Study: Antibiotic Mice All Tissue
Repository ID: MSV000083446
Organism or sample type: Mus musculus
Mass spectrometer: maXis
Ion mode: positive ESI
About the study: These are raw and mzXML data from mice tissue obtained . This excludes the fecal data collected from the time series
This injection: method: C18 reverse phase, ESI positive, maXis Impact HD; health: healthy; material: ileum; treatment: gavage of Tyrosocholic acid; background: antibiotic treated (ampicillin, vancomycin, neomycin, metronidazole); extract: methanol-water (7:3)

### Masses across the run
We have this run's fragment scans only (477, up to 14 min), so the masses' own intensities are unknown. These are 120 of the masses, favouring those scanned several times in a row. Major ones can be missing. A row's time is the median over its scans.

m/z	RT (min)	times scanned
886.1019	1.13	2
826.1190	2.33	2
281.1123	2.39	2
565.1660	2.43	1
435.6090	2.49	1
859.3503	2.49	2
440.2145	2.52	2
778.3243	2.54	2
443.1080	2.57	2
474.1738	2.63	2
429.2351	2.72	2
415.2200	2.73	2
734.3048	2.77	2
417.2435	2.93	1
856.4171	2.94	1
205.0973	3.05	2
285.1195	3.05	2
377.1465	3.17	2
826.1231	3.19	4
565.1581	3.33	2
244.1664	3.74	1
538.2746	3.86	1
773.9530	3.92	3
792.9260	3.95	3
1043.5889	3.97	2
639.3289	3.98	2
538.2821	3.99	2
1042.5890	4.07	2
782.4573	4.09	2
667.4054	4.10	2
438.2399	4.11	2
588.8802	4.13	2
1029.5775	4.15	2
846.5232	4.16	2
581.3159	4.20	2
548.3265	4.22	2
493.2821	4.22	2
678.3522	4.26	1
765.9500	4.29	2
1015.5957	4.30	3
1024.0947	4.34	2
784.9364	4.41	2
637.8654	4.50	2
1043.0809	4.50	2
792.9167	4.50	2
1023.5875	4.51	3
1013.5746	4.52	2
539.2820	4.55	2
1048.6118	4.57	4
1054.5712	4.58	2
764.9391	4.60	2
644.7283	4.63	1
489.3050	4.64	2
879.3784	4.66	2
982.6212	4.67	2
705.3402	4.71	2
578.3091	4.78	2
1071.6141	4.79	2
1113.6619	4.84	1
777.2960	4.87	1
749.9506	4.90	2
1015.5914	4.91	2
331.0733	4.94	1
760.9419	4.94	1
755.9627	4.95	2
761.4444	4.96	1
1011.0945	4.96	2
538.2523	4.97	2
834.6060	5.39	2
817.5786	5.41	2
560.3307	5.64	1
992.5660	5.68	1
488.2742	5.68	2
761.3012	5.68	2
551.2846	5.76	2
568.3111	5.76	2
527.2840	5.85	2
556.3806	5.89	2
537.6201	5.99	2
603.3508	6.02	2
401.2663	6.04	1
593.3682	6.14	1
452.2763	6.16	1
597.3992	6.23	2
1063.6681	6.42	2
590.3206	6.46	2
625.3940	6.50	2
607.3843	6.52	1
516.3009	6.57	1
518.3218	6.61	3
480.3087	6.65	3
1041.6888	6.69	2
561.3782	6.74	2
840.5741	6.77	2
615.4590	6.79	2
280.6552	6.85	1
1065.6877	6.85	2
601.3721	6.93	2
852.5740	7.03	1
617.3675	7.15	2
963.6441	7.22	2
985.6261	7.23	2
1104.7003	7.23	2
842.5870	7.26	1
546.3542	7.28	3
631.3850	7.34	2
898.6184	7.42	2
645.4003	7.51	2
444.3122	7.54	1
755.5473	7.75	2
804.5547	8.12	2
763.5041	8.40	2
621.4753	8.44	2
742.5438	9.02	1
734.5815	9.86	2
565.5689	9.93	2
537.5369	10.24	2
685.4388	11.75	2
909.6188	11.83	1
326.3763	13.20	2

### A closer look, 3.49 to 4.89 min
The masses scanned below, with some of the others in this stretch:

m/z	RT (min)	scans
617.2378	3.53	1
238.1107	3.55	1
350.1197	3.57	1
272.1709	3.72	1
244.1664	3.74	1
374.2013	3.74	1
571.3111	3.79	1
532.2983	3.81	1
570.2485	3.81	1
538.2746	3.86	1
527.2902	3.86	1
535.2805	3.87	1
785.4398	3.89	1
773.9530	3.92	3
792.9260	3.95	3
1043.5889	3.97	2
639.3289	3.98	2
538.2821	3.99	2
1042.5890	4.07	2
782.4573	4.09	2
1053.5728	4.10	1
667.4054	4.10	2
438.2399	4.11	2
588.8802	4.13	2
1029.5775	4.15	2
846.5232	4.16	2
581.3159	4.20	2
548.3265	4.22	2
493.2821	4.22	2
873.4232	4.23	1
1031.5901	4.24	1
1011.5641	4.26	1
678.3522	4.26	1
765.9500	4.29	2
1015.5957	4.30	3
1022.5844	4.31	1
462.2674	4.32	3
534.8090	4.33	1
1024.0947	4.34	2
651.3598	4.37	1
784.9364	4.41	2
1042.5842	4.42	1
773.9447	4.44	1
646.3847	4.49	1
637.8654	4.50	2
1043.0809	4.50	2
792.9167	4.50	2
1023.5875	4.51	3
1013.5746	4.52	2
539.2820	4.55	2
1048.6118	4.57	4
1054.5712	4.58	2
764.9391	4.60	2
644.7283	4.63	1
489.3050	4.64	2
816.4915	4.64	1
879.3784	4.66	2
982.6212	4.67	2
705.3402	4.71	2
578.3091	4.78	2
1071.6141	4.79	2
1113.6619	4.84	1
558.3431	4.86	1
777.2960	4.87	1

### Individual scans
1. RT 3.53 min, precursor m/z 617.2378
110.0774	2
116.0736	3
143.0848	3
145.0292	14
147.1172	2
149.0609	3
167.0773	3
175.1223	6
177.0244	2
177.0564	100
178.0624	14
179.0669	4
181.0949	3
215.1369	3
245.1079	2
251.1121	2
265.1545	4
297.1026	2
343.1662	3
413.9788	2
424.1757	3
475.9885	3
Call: C30H37N2O12+; most likely C30H36N2O12 as [M+H]+. No structure assigned. Confidence 0.90.
Candidates for C30H36N2O12 [M+H]+, with the chance of each: COc1cc(C=CC(=O)NCCCCNC(=O)C=Cc2ccc(OC3OC(C(=O)O)C(O)C(O)C3O)c(OC)c2)ccc1O (in silico) (20%); none of these (80%)
Peak formulas, by exact mass: 145.0292 C9H5O2+; 175.1223 C11H15N2+; 177.0564 C10H9O3+; 265.1545 C14H21N2O3+

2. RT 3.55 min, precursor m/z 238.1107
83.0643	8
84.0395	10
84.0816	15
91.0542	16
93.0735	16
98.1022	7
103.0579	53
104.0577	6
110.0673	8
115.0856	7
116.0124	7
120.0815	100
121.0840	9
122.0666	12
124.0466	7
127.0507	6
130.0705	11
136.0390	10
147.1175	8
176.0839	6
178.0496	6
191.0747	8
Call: Low-mass fragments fit 84.0816 C5H10N+. Tentative formulas, best first: C9H20NO4S+ 0.19.

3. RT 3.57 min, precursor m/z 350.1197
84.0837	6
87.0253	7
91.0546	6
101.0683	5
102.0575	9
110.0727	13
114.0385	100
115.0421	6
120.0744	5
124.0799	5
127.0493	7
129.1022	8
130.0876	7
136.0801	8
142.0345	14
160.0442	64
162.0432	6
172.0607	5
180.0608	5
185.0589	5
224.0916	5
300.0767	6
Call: [M+H]+ of C16H19N3O4S; a weak lead is Ampicillin, CC1(C)SC2C(NC(=O)C(N)c3ccccc3)C(=O)N2C1C(=O)O or something close to it. A better scan would help confirm this. Confidence 0.54.
Peak formulas, by exact mass: 87.0253 C4H7S+; 91.0546 C7H7+; 114.0385 C5H8NS+; 127.0493 C5H7N2O2+; 129.1022 C6H13N2O+; 130.0876 C6H12NO2+; 136.0801 C5H14NOS+; 160.0442 C6H10NO2S+; 172.0607 C7H10NO4+; 224.0916 C11H14NO4+; 300.0767 C15H14N3O2S+

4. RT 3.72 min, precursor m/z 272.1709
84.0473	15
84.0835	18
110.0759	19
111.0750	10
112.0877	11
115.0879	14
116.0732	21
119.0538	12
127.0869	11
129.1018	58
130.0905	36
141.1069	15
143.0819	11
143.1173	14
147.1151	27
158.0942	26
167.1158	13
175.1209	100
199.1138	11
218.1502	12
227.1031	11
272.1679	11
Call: Low-mass fragments fit 115.0879 C5H11N2O+.

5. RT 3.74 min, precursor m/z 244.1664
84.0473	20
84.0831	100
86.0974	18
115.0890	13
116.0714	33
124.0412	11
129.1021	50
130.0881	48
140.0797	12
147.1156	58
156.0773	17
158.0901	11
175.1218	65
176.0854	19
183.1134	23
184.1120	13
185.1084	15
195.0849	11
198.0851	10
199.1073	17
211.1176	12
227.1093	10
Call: Ion formula probably C11H22N3O3+. A better scan would help confirm this. Much of the strong signal is not assigned to this ion.

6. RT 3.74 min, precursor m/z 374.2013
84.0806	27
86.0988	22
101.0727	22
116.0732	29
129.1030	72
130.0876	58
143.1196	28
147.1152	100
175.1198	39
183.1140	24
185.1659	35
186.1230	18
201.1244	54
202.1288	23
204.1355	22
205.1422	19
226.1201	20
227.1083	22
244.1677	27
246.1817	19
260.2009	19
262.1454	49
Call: Low-mass fragments fit 143.1196 C7H15N2O+, 101.0727 C4H9N2O+, 84.0806 C5H10N+.

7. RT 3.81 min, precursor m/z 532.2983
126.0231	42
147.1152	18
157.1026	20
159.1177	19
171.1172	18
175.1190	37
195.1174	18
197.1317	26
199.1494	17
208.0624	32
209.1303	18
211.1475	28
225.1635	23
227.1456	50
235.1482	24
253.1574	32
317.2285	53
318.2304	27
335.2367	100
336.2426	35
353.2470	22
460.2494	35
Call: Ion formula probably C26H46NO8S+. Confidence 0.59.
Peak formulas, by exact mass: 126.0231 C2H8NO3S+; 147.1152 C11H15+; 159.1177 C12H15+; 171.1172 C13H15+; 195.1174 C15H15+; 197.1317 C15H17+; 209.1303 C16H17+; 211.1475 C16H19+; 225.1635 C17H21+; 235.1482 C18H19+; 253.1574 C18H21O+; 318.2304 C16H32NO5+; 460.2494 C26H38NO4S+

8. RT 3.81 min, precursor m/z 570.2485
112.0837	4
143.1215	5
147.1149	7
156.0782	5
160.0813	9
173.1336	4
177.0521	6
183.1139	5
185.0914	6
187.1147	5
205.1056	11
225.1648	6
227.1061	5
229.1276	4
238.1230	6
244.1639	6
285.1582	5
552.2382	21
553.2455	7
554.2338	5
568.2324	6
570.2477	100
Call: Losses from the precursor: H2O to 552.2382.

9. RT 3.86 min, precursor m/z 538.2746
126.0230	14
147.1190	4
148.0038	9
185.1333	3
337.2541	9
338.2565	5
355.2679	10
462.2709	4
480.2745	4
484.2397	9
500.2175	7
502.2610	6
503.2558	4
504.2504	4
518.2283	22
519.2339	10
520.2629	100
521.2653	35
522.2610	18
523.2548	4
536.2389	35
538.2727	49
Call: Ion formula probably C26H45NNaO7S+. A better scan would help confirm this.

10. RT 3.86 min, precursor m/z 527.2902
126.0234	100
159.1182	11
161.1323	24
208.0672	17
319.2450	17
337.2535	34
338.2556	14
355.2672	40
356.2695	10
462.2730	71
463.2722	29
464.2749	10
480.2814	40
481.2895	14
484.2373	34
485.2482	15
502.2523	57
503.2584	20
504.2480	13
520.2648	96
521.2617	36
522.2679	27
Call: Losses from the precursor: C3H6 to 485.2482, CH2O2 to 481.2895, CH2O2 + H2O to 463.2722.

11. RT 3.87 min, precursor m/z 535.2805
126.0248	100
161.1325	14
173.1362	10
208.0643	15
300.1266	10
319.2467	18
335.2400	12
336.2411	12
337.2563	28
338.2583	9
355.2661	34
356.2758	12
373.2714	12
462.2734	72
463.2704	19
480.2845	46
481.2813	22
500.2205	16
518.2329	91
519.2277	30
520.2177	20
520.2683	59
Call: Ion formula probably C26H39N4O8+. A better scan would help confirm this.

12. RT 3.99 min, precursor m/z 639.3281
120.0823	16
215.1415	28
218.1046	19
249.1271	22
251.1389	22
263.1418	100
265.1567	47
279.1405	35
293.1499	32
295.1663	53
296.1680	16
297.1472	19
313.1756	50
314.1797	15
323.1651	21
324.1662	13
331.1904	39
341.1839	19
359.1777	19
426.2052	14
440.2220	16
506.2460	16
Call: Ion formula probably C30H47N4O11+. A better scan would help confirm this. Confidence 0.64.
Peak formulas, by exact mass: 120.0823 C8H10N+; 249.1271 C18H17O+; 251.1389 C13H19N2O3+; 293.1499 C15H21N2O4+; 313.1756 C15H25N2O5+; 323.1651 C21H23O3+; 324.1662 C13H26NO8+; 426.2052 C16H32N3O10+; 440.2220 C17H34N3O10+; 506.2460 C25H36N3O8+

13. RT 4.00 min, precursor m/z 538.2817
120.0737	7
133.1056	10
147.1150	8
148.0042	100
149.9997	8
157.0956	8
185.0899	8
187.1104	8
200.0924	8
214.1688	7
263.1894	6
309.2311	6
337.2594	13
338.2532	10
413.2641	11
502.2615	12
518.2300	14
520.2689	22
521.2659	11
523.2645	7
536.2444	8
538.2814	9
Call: C26H45NNaO7S+; most likely C26H45NO7S as [M+Na]+. No structure assigned. Confidence 0.96.
Candidates for C26H45NO7S [M+Na]+, with the chance of each: taurohyocholic acid, CC(CCC(=O)NCCS(=O)(=O)O)C1CCC2C3C(O)C(O)C4CC(O)CCC4(C)C3CCC12C (9%); CC(CCC(=O)NCCS(=O)(=O)O)C1CCC2C3(O)CCC4CC(O)CCC4(C)C3CC(O)C12C (4%); none of these (87%)
Peak formulas, by exact mass: 133.1056 C7H17S+; 200.0924 C9H14NO4+; 413.2641 C24H38NaO4+; 520.2689 C26H43NNaO6S+; 538.2814 C26H45NNaO7S+ (precursor)

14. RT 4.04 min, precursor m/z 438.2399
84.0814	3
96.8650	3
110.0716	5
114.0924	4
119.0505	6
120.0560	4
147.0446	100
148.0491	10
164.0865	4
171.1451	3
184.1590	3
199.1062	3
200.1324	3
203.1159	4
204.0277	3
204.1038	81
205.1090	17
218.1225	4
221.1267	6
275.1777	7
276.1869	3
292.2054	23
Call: Level 3: C25H31N3O4 | [M+H]+ | Dicoumaroyl Spermidine or isomer | O=C(C=Cc1ccc(O)cc1)NCCCCNCCCNC(=O)C=Cc1ccc(O)cc1.
Peak formulas, by exact mass: 119.0505 C8H7O+; 147.0446 C9H7O2+; 203.1159 C12H15N2O+; 204.1038 C12H14NO2+; 221.1267 C12H17N2O2+; 292.2054 C21H26N+

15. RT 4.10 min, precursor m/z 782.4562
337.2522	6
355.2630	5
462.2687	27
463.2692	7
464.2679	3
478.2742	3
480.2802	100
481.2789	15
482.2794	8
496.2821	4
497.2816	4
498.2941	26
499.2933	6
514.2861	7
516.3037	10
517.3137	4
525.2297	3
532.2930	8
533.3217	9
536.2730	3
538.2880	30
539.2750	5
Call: Ion formula probably C41H68NO11S+. A better scan would help confirm this. Confidence 0.65.
Candidates for C41H67NO11S [M+H]+, with the chance of each: CC(CCC(=O)NCCS(=O)(=O)O)C1CCC2C3C(OC4OC5OC6(C)CCC7C(C)CCC(C4C)C57OO6)CC4CC(O)CCC4(C)C3CC(O)C12C (9%); CC(CCC(=O)NCCS(=O)(=O)O)C1CCC2C3C(O)CC4CC(OC5OC6OC7(C)CCC8C(C)CCC(C5C)C68OO7)CCC4(C)C3CC(O)C12C (9%); CC(CCC(=O)NCCS(=O)(=O)O)C1CCC2C3C(O)C(O)C4CC(OC5OC6OC7(C)CCC8C(C)CCC(C5C)C68OO7)CCC4(C)C3CCC12C (7%); none of these (75%)
Peak formulas, by exact mass: 497.2816 C23H45O9S+; 514.2861 C26H44NO7S+; 516.3037 C26H46NO7S+; 538.2880 C28H44NO7S+

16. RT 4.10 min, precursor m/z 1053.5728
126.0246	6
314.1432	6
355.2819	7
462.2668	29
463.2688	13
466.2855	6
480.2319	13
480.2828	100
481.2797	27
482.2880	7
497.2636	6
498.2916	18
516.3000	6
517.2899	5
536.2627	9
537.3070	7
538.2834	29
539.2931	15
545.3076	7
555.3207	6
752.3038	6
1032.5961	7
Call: The ion is C52H90N2NaO14S2+. Confidence 0.91.

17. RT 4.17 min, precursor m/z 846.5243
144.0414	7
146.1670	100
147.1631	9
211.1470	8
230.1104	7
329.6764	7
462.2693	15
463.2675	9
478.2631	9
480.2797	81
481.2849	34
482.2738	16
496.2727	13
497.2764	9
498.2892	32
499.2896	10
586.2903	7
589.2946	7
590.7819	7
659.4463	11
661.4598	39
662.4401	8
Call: Low-mass fragments fit 146.1670 C7H20N3+.

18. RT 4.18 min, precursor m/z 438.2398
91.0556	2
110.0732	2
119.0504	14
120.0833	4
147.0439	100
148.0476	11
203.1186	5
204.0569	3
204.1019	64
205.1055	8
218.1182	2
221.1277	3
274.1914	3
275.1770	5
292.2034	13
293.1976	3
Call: Tentative: Dicoumaroyl Spermidine (C25H31N3O4, [M+H]+), O=C(C=Cc1ccc(O)cc1)NCCCCNCCCNC(=O)C=Cc1ccc(O)cc1, or a close isomer.
Peak formulas, by exact mass: 119.0504 C8H7O+; 147.0439 C9H7O2+; 203.1186 C12H15N2O+; 204.1019 C12H14NO2+; 221.1277 C12H17N2O2+; 274.1914 C16H24N3O+

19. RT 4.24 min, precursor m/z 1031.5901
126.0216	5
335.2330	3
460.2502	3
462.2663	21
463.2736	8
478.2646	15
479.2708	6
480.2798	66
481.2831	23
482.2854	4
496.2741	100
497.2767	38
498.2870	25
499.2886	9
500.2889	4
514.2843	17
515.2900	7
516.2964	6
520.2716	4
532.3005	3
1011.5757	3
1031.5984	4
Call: The ion is C52H91N2O14S2+. Confidence 1.00.
Peak formulas, by exact mass: 126.0216 C2H8NO3S+; 1031.5984 C52H91N2O14S2+ (precursor)

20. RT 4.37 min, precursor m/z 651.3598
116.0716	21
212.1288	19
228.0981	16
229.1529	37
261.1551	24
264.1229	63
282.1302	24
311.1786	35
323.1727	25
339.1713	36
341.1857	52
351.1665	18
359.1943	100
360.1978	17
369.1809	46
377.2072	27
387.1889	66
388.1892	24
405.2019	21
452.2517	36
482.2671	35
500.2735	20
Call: C32H51N4O10+; most likely C32H50N4O10 as [M+H]+. No structure assigned. Confidence 0.94.
Candidates for C32H50N4O10 [M+H]+, with the chance of each: CC(C)CC(NC(=O)C(Cc1ccccc1)NCC(=O)C(O)C(O)C(O)CO)C(=O)NC(CC(C)C)C(=O)N1CCCC1C(=O)O (in silico) (18%); none of these (82%)
Peak formulas, by exact mass: 116.0716 C5H10NO2+; 212.1288 C11H18NO3+; 228.0981 C9H14N3O4+; 229.1529 C11H21N2O3+; 261.1551 C10H21N4O4+; 264.1229 C14H18NO4+; 452.2517 C20H38NO10+; 482.2671 C20H40N3O10+; 500.2735 C27H38N3O6+

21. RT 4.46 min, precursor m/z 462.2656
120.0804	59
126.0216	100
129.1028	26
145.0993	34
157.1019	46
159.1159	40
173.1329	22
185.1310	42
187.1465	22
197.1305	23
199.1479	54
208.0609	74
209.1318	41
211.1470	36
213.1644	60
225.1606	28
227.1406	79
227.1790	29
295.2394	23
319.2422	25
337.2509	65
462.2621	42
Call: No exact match. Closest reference: Taurodeoxycholic acid, CC(CCC(=O)NCCS(=O)(=O)O)C1CCC2C3CCC4CC(O)CCC4(C)C3CC(O)C12C ([M+H-2H2O]+ 464.2829), shifted by -2.0157 (-H2). Ion formula C26H40NO4S+. The scaffold is a hypothesis.
Peak formulas, by exact mass: 126.0216 C2H8NO3S+; 145.0993 C11H13+; 157.1019 C12H13+; 159.1159 C12H15+; 173.1329 C13H17+; 185.1310 C14H17+; 187.1465 C14H19+; 197.1305 C15H17+; 199.1479 C15H19+; 208.0609 C10H10NO4+; 209.1318 C16H17+; 211.1470 C16H19+; 213.1644 C16H21+; 227.1406 C16H19O+; 227.1790 C17H23+; 337.2509 C24H33O+; 462.2621 C26H40NO4S+ (precursor)

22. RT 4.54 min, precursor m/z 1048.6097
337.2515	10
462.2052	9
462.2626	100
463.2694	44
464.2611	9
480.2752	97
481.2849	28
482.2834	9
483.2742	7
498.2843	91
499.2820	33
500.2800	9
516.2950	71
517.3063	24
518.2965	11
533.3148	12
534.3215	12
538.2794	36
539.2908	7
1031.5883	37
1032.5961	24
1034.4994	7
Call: The ion is C52H94N3O14S2+. Another ion of the same compound would help confirm this. Confidence 0.97.
Peak formulas, by exact mass: 1031.5883 C52H91N2O14S2+

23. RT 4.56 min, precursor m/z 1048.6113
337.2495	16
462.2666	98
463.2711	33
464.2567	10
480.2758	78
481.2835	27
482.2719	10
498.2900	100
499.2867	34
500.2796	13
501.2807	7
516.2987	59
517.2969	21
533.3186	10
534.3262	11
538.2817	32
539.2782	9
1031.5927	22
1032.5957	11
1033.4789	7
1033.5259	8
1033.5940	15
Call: The ion is C52H94N3O14S2+. Another ion of the same compound would help confirm this. Confidence 0.93.
Peak formulas, by exact mass: 1031.5927 C52H91N2O14S2+

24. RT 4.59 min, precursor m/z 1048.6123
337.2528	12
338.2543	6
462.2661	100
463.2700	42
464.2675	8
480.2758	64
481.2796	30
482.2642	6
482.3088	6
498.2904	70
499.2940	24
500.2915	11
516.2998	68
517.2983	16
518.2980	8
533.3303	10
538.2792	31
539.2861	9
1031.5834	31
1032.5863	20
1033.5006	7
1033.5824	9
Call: The ion is C52H94N3O14S2+. Another ion of the same compound would help confirm this. Confidence 0.92.
Peak formulas, by exact mass: 1031.5834 C52H91N2O14S2+; 1032.5863 C51H90N3O14S2+

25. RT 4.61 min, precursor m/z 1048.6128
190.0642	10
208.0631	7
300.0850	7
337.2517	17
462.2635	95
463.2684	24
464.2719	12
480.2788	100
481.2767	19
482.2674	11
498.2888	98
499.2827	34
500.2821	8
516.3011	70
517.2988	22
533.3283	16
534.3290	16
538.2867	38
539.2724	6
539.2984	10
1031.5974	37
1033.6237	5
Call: The ion is C52H94N3O14S2+. Another ion of the same compound would help confirm this. Confidence 0.92.
Peak formulas, by exact mass: 208.0631 C7H14NO4S+; 1031.5974 C52H91N2O14S2+

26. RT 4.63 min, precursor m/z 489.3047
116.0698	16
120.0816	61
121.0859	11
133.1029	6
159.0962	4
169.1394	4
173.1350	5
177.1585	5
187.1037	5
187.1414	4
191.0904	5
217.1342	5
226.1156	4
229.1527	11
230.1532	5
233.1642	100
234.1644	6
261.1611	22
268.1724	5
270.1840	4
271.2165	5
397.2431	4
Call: Ion formula probably C26H41N4O5+. Confidence 0.60.
Peak formulas, by exact mass: 116.0698 C5H10NO2+; 120.0816 C8H10N+; 133.1029 C10H13+; 177.1585 C8H21N2O2+; 217.1342 C13H17N2O+; 229.1527 C11H21N2O3+; 233.1642 C14H21N2O+; 268.1724 C18H22NO+; 271.2165 C18H27N2+; 397.2431 C19H33N4O5+

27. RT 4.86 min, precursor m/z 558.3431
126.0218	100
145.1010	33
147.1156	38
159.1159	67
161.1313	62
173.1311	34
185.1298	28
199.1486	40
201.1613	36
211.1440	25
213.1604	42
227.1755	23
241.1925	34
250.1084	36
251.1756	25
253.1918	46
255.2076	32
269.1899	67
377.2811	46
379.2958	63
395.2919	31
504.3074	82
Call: Ion formula probably C29H52NO7S+. Confidence 0.88.
Peak formulas, by exact mass: 126.0218 C2H8NO3S+; 145.1010 C11H13+; 147.1156 C11H15+; 159.1159 C12H15+; 161.1313 C12H17+; 173.1311 C13H17+; 199.1486 C15H19+; 241.1925 C18H25+; 269.1899 C19H25O+; 377.2811 C27H37O+; 379.2958 C27H39O+; 395.2919 C27H39O2+

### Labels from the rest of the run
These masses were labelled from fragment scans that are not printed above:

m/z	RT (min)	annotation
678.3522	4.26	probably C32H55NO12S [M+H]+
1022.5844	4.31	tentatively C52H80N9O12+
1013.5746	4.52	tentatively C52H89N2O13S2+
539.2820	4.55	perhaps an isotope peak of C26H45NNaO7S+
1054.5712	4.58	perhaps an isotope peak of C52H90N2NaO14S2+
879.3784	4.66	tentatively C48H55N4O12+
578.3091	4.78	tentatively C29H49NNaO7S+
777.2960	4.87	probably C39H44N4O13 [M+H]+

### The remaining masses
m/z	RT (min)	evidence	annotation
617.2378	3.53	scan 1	probably C30H36N2O12 [M+H]+
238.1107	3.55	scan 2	unknown
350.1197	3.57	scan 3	tentatively Ampicillin or an isomer, C16H19N3O4S [M+H]+
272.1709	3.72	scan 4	unknown
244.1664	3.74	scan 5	tentatively C11H22N3O3+ (the spectrum may be mixed)
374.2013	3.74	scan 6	unknown
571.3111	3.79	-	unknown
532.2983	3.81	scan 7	tentatively C26H46NO8S+
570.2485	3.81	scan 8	unknown
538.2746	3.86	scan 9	tentatively C26H45NNaO7S+
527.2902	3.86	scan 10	unknown
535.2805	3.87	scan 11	tentatively C26H39N4O8+
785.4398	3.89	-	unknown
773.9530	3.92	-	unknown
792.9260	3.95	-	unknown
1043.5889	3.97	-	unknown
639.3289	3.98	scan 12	tentatively C30H47N4O11+
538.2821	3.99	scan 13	probably C26H45NO7S [M+Na]+
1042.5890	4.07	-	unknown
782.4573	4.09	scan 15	tentatively C41H68NO11S+
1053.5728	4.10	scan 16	C52H90N2NaO14S2+
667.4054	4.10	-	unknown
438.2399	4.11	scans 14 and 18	tentatively Dicoumaroyl Spermidine or an isomer, C25H31N3O4 [M+H]+
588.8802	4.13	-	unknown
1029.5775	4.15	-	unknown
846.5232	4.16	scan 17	unknown
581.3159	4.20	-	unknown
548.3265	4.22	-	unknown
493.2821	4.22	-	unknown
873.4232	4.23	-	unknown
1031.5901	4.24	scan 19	C52H91N2O14S2+
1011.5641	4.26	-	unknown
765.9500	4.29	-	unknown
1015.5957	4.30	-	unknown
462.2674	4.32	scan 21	C26H40NO4S+
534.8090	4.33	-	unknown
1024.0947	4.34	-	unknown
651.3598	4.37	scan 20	probably C32H50N4O10 [M+H]+
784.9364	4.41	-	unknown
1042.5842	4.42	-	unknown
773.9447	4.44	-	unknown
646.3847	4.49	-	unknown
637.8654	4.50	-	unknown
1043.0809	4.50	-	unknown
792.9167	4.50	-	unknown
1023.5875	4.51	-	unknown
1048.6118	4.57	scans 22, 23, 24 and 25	probably C52H94N3O14S2+
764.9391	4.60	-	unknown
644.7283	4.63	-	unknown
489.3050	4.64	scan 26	tentatively C26H41N4O5+
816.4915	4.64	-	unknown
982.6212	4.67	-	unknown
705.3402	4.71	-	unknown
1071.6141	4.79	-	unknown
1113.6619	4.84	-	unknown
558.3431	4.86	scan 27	tentatively C29H52NO7S+